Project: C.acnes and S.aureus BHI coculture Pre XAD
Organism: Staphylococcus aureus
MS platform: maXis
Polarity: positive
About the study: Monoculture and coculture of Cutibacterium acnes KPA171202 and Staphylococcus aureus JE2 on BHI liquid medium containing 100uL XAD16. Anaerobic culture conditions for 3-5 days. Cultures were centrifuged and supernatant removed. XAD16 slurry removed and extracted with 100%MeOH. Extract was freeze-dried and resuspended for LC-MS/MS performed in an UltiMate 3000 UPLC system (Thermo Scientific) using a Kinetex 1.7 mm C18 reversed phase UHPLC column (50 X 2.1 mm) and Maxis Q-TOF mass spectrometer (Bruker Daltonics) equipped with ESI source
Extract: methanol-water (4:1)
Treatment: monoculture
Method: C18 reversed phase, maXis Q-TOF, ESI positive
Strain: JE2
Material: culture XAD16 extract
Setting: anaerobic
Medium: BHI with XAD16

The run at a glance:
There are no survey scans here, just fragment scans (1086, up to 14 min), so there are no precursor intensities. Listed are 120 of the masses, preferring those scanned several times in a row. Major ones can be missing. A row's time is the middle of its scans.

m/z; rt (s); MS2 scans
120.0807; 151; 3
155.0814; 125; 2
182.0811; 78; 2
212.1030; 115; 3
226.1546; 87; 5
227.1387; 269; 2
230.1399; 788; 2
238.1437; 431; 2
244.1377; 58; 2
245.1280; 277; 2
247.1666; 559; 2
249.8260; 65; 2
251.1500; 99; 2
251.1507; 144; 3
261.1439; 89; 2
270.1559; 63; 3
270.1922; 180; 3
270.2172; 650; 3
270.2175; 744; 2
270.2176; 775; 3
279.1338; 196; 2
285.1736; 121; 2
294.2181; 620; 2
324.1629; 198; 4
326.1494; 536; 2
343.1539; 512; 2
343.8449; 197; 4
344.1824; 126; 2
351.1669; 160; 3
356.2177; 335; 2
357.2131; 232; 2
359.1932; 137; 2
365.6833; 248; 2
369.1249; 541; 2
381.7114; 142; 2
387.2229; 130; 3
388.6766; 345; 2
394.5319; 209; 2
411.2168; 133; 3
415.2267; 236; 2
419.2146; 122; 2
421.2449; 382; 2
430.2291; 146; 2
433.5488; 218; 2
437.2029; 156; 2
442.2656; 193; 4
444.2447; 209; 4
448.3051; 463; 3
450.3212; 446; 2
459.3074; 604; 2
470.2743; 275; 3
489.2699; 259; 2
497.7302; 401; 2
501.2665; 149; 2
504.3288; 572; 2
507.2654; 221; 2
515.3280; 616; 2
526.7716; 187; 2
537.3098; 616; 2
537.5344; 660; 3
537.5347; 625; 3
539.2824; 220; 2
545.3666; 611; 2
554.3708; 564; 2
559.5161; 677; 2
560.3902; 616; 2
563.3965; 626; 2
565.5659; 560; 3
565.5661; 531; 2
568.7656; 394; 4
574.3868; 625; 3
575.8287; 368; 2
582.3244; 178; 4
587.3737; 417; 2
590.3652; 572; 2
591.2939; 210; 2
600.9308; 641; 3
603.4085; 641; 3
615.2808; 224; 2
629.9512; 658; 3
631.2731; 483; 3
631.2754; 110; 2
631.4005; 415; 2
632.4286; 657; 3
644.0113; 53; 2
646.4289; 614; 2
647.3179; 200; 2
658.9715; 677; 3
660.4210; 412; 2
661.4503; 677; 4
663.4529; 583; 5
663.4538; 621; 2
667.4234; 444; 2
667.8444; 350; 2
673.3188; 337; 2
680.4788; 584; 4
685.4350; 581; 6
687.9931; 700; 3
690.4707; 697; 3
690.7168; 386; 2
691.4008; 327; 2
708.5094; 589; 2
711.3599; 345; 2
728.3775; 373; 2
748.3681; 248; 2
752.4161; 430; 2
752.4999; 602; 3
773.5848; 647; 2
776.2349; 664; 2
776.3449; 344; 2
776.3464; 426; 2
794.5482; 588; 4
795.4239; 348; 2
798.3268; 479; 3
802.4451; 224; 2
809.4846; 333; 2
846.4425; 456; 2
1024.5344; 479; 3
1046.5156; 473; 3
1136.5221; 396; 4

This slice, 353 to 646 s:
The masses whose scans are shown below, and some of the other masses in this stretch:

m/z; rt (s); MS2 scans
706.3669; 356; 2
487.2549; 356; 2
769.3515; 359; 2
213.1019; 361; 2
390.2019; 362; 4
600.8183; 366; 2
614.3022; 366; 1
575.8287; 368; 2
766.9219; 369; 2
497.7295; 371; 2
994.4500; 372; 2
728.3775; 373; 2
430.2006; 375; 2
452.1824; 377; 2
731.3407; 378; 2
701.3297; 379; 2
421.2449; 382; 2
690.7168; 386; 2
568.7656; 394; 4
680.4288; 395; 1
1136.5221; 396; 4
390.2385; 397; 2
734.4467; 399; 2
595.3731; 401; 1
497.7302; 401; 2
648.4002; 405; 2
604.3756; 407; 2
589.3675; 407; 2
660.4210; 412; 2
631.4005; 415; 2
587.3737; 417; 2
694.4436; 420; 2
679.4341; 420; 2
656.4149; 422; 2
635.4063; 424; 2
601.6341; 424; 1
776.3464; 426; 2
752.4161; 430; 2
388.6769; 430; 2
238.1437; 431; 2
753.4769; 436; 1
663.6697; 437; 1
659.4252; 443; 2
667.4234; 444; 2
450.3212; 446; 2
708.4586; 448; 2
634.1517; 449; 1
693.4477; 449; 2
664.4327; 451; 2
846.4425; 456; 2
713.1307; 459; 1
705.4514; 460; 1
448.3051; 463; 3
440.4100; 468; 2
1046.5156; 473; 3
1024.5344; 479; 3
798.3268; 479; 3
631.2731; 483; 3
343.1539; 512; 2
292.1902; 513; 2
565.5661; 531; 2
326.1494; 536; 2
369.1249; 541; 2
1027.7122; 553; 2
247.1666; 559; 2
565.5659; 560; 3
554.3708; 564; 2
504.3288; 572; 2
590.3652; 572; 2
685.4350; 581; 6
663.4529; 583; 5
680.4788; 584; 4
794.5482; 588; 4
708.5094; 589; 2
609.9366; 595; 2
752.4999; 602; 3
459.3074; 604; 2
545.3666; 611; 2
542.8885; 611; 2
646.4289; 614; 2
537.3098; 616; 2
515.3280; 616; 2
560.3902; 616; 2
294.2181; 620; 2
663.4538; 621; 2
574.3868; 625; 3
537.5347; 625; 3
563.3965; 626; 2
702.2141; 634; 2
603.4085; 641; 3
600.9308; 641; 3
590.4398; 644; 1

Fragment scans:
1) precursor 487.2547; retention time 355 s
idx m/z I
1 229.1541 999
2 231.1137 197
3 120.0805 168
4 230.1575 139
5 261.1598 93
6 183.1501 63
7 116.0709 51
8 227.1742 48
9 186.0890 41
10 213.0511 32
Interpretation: The ion is C25H35N4O6+. Confidence 0.92.
Peak assignments: 116.0709 C5H10NO2+; 120.0805 C8H10N+; 183.1501 C10H19N2O+; 229.1541 C11H21N2O3+; 231.1137 C13H15N2O2+; 261.1598 C15H21N2O2+

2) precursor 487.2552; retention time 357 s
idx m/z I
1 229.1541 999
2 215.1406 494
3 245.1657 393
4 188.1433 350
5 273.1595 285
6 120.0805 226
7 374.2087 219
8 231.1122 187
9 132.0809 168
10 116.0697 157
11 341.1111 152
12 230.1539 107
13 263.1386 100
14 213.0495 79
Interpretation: C25H35N4O6+; most likely C25H34N4O6 as [M+H]+. No structure assigned. Confidence 0.76.
Peak assignments: 120.0805 C8H10N+; 132.0809 C9H10N+; 188.1433 C13H18N+; 229.1541 C11H21N2O3+; 230.1539 C15H20NO+; 231.1122 C13H15N2O2+; 245.1657 C15H21N2O+; 263.1386 C14H19N2O3+; 273.1595 C16H21N2O2+; 374.2087 C20H28N3O4+

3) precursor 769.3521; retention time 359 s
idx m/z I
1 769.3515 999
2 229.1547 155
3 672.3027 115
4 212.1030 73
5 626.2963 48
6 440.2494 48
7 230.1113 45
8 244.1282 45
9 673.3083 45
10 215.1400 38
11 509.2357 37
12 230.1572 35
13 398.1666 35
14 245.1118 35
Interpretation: C39H50N6NaO9+; most likely C39H50N6O9 as [M+Na]+. No structure assigned. Another ion of the same compound would help confirm this. Confidence 0.85.
Peak assignments: 212.1030 C9H14N3O3+; 229.1547 C11H21N2O3+; 230.1113 C7H17N3NaO4+; 769.3515 C39H50N6NaO9+ precursor

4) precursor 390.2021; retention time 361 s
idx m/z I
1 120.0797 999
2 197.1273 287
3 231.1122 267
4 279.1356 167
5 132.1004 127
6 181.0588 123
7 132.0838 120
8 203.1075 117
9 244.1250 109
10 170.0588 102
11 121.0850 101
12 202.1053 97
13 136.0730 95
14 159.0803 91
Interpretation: Ion formula probably C20H28N3O5+.

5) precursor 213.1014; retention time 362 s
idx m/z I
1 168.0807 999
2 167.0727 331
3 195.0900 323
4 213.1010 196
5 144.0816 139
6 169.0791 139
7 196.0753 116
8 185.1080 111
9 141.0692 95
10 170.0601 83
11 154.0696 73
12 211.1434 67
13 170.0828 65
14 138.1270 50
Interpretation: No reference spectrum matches. Formula: undetermined. Precursor loses NH3 to 196.0753, CO to 185.1080, CH3NO to 168.0807. By mass alone: 144.0816 C10H10N+.

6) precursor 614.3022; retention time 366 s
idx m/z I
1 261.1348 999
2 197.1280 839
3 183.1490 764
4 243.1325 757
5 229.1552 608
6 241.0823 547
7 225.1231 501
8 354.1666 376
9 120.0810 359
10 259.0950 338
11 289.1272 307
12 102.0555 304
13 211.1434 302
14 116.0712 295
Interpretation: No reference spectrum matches. Formula: undetermined. By mass alone: 120.0810 C8H10N+, 116.0712 C5H10NO2+, 102.0555 C4H8NO2+. Possible markers: 120.0810 (phenylalanine immonium).

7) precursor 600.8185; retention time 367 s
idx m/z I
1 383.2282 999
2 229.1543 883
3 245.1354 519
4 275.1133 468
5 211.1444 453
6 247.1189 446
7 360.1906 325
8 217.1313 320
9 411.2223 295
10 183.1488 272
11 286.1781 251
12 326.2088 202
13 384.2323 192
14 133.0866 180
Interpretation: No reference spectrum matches. Formula: undetermined. By mass alone: 133.0866 C6H13O3+. Possible markers: 133.0866 (polyethylene glycol unit).

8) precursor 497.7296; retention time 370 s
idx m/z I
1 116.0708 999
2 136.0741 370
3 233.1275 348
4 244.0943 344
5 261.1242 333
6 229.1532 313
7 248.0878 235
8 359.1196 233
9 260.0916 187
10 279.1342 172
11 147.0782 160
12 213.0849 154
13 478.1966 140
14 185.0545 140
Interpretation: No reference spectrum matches. Formula: undetermined. By mass alone: 116.0708 C5H10NO2+.

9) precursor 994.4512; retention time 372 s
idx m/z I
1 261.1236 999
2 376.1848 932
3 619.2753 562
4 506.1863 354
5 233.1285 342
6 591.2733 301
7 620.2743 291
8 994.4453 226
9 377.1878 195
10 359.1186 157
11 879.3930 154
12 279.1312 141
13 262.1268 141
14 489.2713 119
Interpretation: Ion formula probably C47H64N9O15+. Confidence 0.61.
Peak assignments: 233.1285 C13H17N2O2+; 261.1236 C14H17N2O3+; 994.4453 C47H64N9O15+ precursor

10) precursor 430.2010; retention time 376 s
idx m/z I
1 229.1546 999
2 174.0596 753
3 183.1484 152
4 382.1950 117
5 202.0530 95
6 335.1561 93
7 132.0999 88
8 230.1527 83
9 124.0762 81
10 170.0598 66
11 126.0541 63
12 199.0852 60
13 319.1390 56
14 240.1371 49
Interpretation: Ion formula probably C19H32N3O6S+. This scan alone may not settle the call.

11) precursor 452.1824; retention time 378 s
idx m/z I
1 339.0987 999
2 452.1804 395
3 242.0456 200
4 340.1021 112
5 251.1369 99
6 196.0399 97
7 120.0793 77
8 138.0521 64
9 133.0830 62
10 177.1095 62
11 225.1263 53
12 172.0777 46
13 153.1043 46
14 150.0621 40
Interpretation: C19H31N3NaO6S+; most likely C19H31N3O6S as [M+Na]+. No structure assigned. This scan alone may not settle the call. Confidence 0.88.
Peak assignments: 120.0793 C6H11NNa+; 138.0521 C5H9NNaO2+; 172.0777 C6H15NNaOS+; 251.1369 C11H20N2NaO3+; 339.0987 C13H20N2NaO5S+; 452.1804 C19H31N3NaO6S+ precursor

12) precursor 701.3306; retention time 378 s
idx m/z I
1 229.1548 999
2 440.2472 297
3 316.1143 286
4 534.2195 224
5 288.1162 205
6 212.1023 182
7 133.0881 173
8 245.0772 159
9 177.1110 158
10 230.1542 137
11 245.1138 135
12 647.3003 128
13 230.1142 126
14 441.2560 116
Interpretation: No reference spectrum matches. Tentative formulas, best first: C40H44F3N4O4+, score 0.56. Top candidate: [M+H]+ of C40H43F3N4O4. If C40H44F3N4O4+: assigned product ions: 647.3003 C40H38F3N4O+, 245.1138 C16H15F2+, 230.1542 C15H20NO+, 230.1142 C9H16N3O4+, 229.1548 C11H21N2O3+. Precursor loses 3 H2O to 647.3003.

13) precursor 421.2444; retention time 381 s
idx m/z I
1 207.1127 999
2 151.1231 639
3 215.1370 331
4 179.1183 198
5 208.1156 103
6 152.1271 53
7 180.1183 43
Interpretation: C21H33N4O5+; most likely C21H32N4O5 as [M+H]+. No structure assigned. Confidence 0.83.
Peak assignments: 151.1231 C9H15N2+; 179.1183 C10H15N2O+; 207.1127 C11H15N2O2+

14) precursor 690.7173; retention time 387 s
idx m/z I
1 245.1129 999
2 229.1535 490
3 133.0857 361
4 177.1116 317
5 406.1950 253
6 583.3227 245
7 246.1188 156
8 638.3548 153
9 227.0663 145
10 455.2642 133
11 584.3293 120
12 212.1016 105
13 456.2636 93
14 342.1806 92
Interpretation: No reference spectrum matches. Formula: undetermined.

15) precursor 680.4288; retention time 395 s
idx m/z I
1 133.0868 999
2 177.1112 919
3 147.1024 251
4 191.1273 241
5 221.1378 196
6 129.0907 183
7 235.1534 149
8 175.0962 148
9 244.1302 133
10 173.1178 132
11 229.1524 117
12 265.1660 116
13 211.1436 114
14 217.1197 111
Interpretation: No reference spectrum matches. Formula: undetermined. By mass alone: 173.1178 C9H17O3+, 147.1024 C7H15O3+, 133.0868 C6H13O3+. Possible markers: 133.0868 (polyethylene glycol unit).

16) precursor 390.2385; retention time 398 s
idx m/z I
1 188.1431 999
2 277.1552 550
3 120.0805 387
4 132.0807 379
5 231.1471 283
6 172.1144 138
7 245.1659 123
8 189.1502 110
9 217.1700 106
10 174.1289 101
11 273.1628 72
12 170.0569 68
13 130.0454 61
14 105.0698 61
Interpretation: Ion formula probably C21H32N3O4+. Confidence 0.78.
Peak assignments: 105.0698 C8H9+; 120.0805 C8H10N+; 132.0807 C9H10N+; 170.0569 C6H8N3O3+; 174.1289 C12H16N+; 188.1431 C13H18N+; 217.1700 C14H21N2+; 245.1659 C15H21N2O+; 277.1552 C15H21N2O3+

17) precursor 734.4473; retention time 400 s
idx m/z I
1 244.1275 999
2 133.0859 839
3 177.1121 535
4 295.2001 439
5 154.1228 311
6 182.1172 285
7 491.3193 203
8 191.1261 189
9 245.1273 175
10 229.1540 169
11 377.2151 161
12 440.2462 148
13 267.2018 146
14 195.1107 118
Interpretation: C36H60N7O9+; most likely C36H59N7O9 as [M+H]+. No structure assigned. This scan alone may not settle the call. Confidence 0.72.
Peak assignments: 154.1228 C9H16NO+; 182.1172 C10H16NO2+; 244.1275 C8H16N6O3+•; 245.1273 C12H15N5O+•; 377.2151 C14H29N6O6+; 440.2462 C15H34N7O8+; 491.3193 C21H43N6O7+

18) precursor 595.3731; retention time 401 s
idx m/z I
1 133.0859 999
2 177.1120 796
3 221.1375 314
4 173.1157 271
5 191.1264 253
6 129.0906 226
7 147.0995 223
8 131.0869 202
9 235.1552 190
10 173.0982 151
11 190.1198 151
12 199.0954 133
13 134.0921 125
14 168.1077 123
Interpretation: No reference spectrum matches. Formula: undetermined. By mass alone: 133.0859 C6H13O3+. Possible markers: 133.0859 (polyethylene glycol unit).

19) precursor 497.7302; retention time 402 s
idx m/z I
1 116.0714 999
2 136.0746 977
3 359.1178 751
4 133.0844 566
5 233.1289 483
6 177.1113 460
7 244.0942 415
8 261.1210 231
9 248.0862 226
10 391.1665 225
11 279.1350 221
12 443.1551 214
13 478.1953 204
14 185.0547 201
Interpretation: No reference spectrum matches. Formula: undetermined. By mass alone: 116.0714 C5H10NO2+.

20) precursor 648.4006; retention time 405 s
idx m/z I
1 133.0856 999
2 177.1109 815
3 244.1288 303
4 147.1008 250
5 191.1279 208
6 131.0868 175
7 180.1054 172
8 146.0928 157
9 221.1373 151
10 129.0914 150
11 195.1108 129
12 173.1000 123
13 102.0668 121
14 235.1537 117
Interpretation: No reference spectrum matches. Formula: undetermined. By mass alone: 146.0928 C5H12N3O2+, 129.0914 C7H13O2+.

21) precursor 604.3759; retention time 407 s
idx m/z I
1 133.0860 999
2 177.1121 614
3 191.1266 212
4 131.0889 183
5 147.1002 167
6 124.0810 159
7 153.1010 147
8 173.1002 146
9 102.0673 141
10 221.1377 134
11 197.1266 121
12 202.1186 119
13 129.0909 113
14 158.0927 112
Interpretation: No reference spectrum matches. Formula: undetermined. By mass alone: 158.0927 C6H12N3O2+, 133.0860 C6H13O3+. Possible markers: 133.0860 (polyethylene glycol unit).

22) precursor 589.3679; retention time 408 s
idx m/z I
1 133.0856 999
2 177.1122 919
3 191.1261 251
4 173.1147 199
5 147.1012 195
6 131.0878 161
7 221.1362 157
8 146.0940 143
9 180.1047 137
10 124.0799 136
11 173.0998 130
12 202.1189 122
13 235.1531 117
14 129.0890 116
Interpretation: [M+NH4]+ of C24H49N3O12; best candidate, uncertain: [N-]=[N+]=NCCOCCOCCOCCOCCOCCOCCOCCOCCOCCOCCOCCO. This scan alone may not settle the call. Confidence 0.64.
Possible structures for C24H49N3O12 [M+NH4]+ (probability): [N-]=[N+]=NCCOCCOCCOCCOCCOCCOCCOCCOCCOCCOCCOCCO (0.64); other (0.36)
Peak assignments: 133.0856 C6H13O3+; 147.1012 C7H15O3+; 177.1122 C8H17O4+; 202.1189 C8H16N3O3+

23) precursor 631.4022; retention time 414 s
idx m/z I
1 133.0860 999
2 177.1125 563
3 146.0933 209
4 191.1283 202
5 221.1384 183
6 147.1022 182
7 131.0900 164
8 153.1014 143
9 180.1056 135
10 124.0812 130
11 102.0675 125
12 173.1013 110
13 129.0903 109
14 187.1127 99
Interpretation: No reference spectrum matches. Formula: undetermined. By mass alone: 147.1022 C7H15O3+, 133.0860 C6H13O3+. Possible markers: 133.0860 (polyethylene glycol unit).

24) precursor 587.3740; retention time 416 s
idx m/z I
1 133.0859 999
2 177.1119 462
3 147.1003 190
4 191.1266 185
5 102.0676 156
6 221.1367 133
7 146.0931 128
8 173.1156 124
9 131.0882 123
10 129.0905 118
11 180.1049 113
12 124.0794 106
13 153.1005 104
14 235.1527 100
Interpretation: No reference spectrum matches. Formula: undetermined.

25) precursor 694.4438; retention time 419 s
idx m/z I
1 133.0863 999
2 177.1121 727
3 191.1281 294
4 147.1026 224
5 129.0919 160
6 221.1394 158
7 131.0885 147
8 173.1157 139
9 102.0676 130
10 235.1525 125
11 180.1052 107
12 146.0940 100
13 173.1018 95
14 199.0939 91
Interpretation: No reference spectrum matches. Formula: undetermined. By mass alone: 133.0863 C6H13O3+, 129.0919 C7H13O2+. Possible markers: 133.0863 (polyethylene glycol unit).

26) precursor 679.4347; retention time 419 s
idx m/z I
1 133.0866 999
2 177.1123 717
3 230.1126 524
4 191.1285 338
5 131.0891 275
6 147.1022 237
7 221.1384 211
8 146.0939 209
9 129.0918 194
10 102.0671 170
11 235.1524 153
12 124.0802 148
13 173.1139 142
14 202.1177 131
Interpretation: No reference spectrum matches. Formula: undetermined. By mass alone: 147.1022 C7H15O3+, 133.0866 C6H13O3+, 129.0918 C7H13O2+. Possible markers: 133.0866 (polyethylene glycol unit).

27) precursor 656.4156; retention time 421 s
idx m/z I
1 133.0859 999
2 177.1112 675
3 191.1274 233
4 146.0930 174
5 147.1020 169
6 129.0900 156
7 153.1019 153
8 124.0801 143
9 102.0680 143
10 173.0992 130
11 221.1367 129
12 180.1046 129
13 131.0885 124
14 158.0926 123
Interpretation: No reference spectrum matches. Formula: undetermined. By mass alone: 158.0926 C6H12N3O2+, 147.1020 C7H15O3+.

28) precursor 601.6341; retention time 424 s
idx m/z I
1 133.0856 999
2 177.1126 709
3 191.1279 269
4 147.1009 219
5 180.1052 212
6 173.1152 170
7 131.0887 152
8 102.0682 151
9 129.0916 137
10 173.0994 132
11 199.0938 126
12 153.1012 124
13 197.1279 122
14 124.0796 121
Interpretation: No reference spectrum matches. Formula: undetermined. By mass alone: 129.0916 C7H13O2+.

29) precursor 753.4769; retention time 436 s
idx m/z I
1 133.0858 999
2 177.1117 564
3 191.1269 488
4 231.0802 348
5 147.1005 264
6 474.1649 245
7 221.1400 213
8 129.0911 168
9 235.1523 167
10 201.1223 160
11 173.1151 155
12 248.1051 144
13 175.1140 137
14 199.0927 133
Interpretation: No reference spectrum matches. Formula: undetermined. By mass alone: 129.0911 C7H13O2+.

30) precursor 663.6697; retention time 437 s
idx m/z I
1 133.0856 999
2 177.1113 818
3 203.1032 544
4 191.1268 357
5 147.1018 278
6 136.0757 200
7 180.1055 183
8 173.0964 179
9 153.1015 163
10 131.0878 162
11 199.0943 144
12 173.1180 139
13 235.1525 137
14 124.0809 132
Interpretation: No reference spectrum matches. Formula: undetermined. By mass alone: 173.1180 C9H17O3+, 147.1018 C7H15O3+, 136.0757 C8H10NO+. Possible markers: 136.0757 (tyrosine immonium).

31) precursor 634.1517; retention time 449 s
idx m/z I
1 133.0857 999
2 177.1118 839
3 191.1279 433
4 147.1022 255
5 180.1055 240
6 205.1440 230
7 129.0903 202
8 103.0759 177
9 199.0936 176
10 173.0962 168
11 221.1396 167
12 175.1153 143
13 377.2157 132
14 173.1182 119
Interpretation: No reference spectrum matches. Formula: undetermined. By mass alone: 173.1182 C9H17O3+, 147.1022 C7H15O3+, 103.0759 C5H11O2+.

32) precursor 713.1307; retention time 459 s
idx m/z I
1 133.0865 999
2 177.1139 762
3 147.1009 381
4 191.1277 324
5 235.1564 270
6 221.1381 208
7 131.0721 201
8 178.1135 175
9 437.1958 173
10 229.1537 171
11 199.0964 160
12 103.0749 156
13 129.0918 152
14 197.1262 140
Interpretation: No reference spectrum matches. Formula: undetermined. By mass alone: 133.0865 C6H13O3+, 129.0918 C7H13O2+. Possible markers: 133.0865 (polyethylene glycol unit).

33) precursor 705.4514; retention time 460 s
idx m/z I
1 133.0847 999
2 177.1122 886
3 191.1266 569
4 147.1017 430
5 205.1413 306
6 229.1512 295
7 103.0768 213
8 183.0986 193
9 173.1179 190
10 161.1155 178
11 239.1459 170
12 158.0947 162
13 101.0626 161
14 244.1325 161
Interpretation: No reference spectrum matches. Formula: undetermined. By mass alone: 173.1179 C9H17O3+, 147.1017 C7H15O3+.

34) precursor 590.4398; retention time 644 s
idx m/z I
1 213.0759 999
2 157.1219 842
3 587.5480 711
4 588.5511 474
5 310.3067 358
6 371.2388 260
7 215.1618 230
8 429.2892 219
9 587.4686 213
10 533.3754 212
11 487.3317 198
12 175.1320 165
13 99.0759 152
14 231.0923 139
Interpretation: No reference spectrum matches. Formula: undetermined.

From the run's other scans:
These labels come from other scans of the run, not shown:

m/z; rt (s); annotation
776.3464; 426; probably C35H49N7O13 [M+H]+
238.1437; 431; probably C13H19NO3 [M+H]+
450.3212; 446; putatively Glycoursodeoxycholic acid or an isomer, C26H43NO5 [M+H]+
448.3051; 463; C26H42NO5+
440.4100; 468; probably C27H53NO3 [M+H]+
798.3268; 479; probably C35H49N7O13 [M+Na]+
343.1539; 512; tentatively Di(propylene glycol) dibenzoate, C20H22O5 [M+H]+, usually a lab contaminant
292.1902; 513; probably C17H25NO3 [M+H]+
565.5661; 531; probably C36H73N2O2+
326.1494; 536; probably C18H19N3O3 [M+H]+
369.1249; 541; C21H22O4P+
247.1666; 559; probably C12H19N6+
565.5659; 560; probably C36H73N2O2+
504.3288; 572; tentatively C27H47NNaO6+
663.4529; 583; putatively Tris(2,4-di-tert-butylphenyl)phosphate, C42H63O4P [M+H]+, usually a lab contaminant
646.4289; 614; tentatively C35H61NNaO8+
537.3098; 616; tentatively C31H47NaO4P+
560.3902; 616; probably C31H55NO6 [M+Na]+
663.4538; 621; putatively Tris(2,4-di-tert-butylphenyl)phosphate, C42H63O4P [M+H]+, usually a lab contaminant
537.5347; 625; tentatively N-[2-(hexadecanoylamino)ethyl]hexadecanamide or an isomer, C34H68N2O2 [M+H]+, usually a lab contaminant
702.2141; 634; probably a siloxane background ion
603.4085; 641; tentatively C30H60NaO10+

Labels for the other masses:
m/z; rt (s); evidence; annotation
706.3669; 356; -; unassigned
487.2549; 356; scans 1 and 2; probably C25H34N4O6 [M+H]+
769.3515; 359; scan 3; probably C39H50N6O9 [M+Na]+
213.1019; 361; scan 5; unassigned
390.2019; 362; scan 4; tentatively C20H28N3O5+
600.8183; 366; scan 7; unassigned
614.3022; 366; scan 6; unassigned
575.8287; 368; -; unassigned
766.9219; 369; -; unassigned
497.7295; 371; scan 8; unassigned
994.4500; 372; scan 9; tentatively C47H64N9O15+
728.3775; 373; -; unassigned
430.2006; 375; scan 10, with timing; probably [M+H]+ of the molecule that gives 452.1824 (C19H31N3O6S)
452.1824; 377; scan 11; probably C19H31N3O6S [M+Na]+
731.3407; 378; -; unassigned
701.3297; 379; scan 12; unassigned
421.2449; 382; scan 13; probably C21H32N4O5 [M+H]+
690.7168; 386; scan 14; unassigned
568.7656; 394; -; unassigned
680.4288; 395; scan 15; unassigned
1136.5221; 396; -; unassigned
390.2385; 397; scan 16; tentatively C21H32N3O4+
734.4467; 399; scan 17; probably C36H59N7O9 [M+H]+
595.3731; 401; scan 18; unassigned
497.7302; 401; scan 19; unassigned
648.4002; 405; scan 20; unassigned
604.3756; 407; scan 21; unassigned
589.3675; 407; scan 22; tentatively [N-]=[N+]=NCCOCCOCCOCCOCCOCCOCCOCCOCCOCCOCCOCCO, C24H49N3O12 [M+NH4]+, usually a lab contaminant
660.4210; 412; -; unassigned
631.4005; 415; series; probably an ethoxylated polymer, in a series 44.026 Da apart in neutral mass
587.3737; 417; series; probably an ethoxylated polymer, in a series 44.026 Da apart in neutral mass
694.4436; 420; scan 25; unassigned
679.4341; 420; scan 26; unassigned
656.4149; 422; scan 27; unassigned
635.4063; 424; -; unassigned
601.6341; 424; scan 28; unassigned
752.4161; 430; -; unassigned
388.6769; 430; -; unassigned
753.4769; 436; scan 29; unassigned
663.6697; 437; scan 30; unassigned
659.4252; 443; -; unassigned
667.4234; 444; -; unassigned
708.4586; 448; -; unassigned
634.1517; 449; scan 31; unassigned
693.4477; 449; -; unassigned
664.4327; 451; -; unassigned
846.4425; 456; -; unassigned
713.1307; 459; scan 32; unassigned
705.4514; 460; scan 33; unassigned
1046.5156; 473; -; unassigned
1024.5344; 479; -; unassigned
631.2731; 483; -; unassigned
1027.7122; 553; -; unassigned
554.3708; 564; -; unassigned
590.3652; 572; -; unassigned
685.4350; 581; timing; probably [M+Na]+ of the molecule that gives 663.4529 (putatively Tris(2,4-di-tert-butylphenyl)phosphate), usually a lab contaminant
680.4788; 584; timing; probably [M+NH4]+ of the molecule that gives 663.4529 (putatively Tris(2,4-di-tert-butylphenyl)phosphate), usually a lab contaminant
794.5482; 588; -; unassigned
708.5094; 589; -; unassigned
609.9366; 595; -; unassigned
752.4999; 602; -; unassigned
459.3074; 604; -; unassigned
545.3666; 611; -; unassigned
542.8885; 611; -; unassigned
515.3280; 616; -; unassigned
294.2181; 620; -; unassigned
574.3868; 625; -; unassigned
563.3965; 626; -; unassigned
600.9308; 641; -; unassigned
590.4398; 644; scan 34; unassigned

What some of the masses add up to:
- At 377 s, 2 masses probably come from one molecule, C19H31N3O6S: 452.1824 [M+Na]+ and 430.2006 [M+H]+.
- At 583 s, 3 masses probably come from one molecule, putatively Tris(2,4-di-tert-butylphenyl)phosphate (C42H63O4P), usually a lab contaminant: 663.4529 [M+H]+, 685.4350 [M+Na]+ and 680.4788 [M+NH4]+.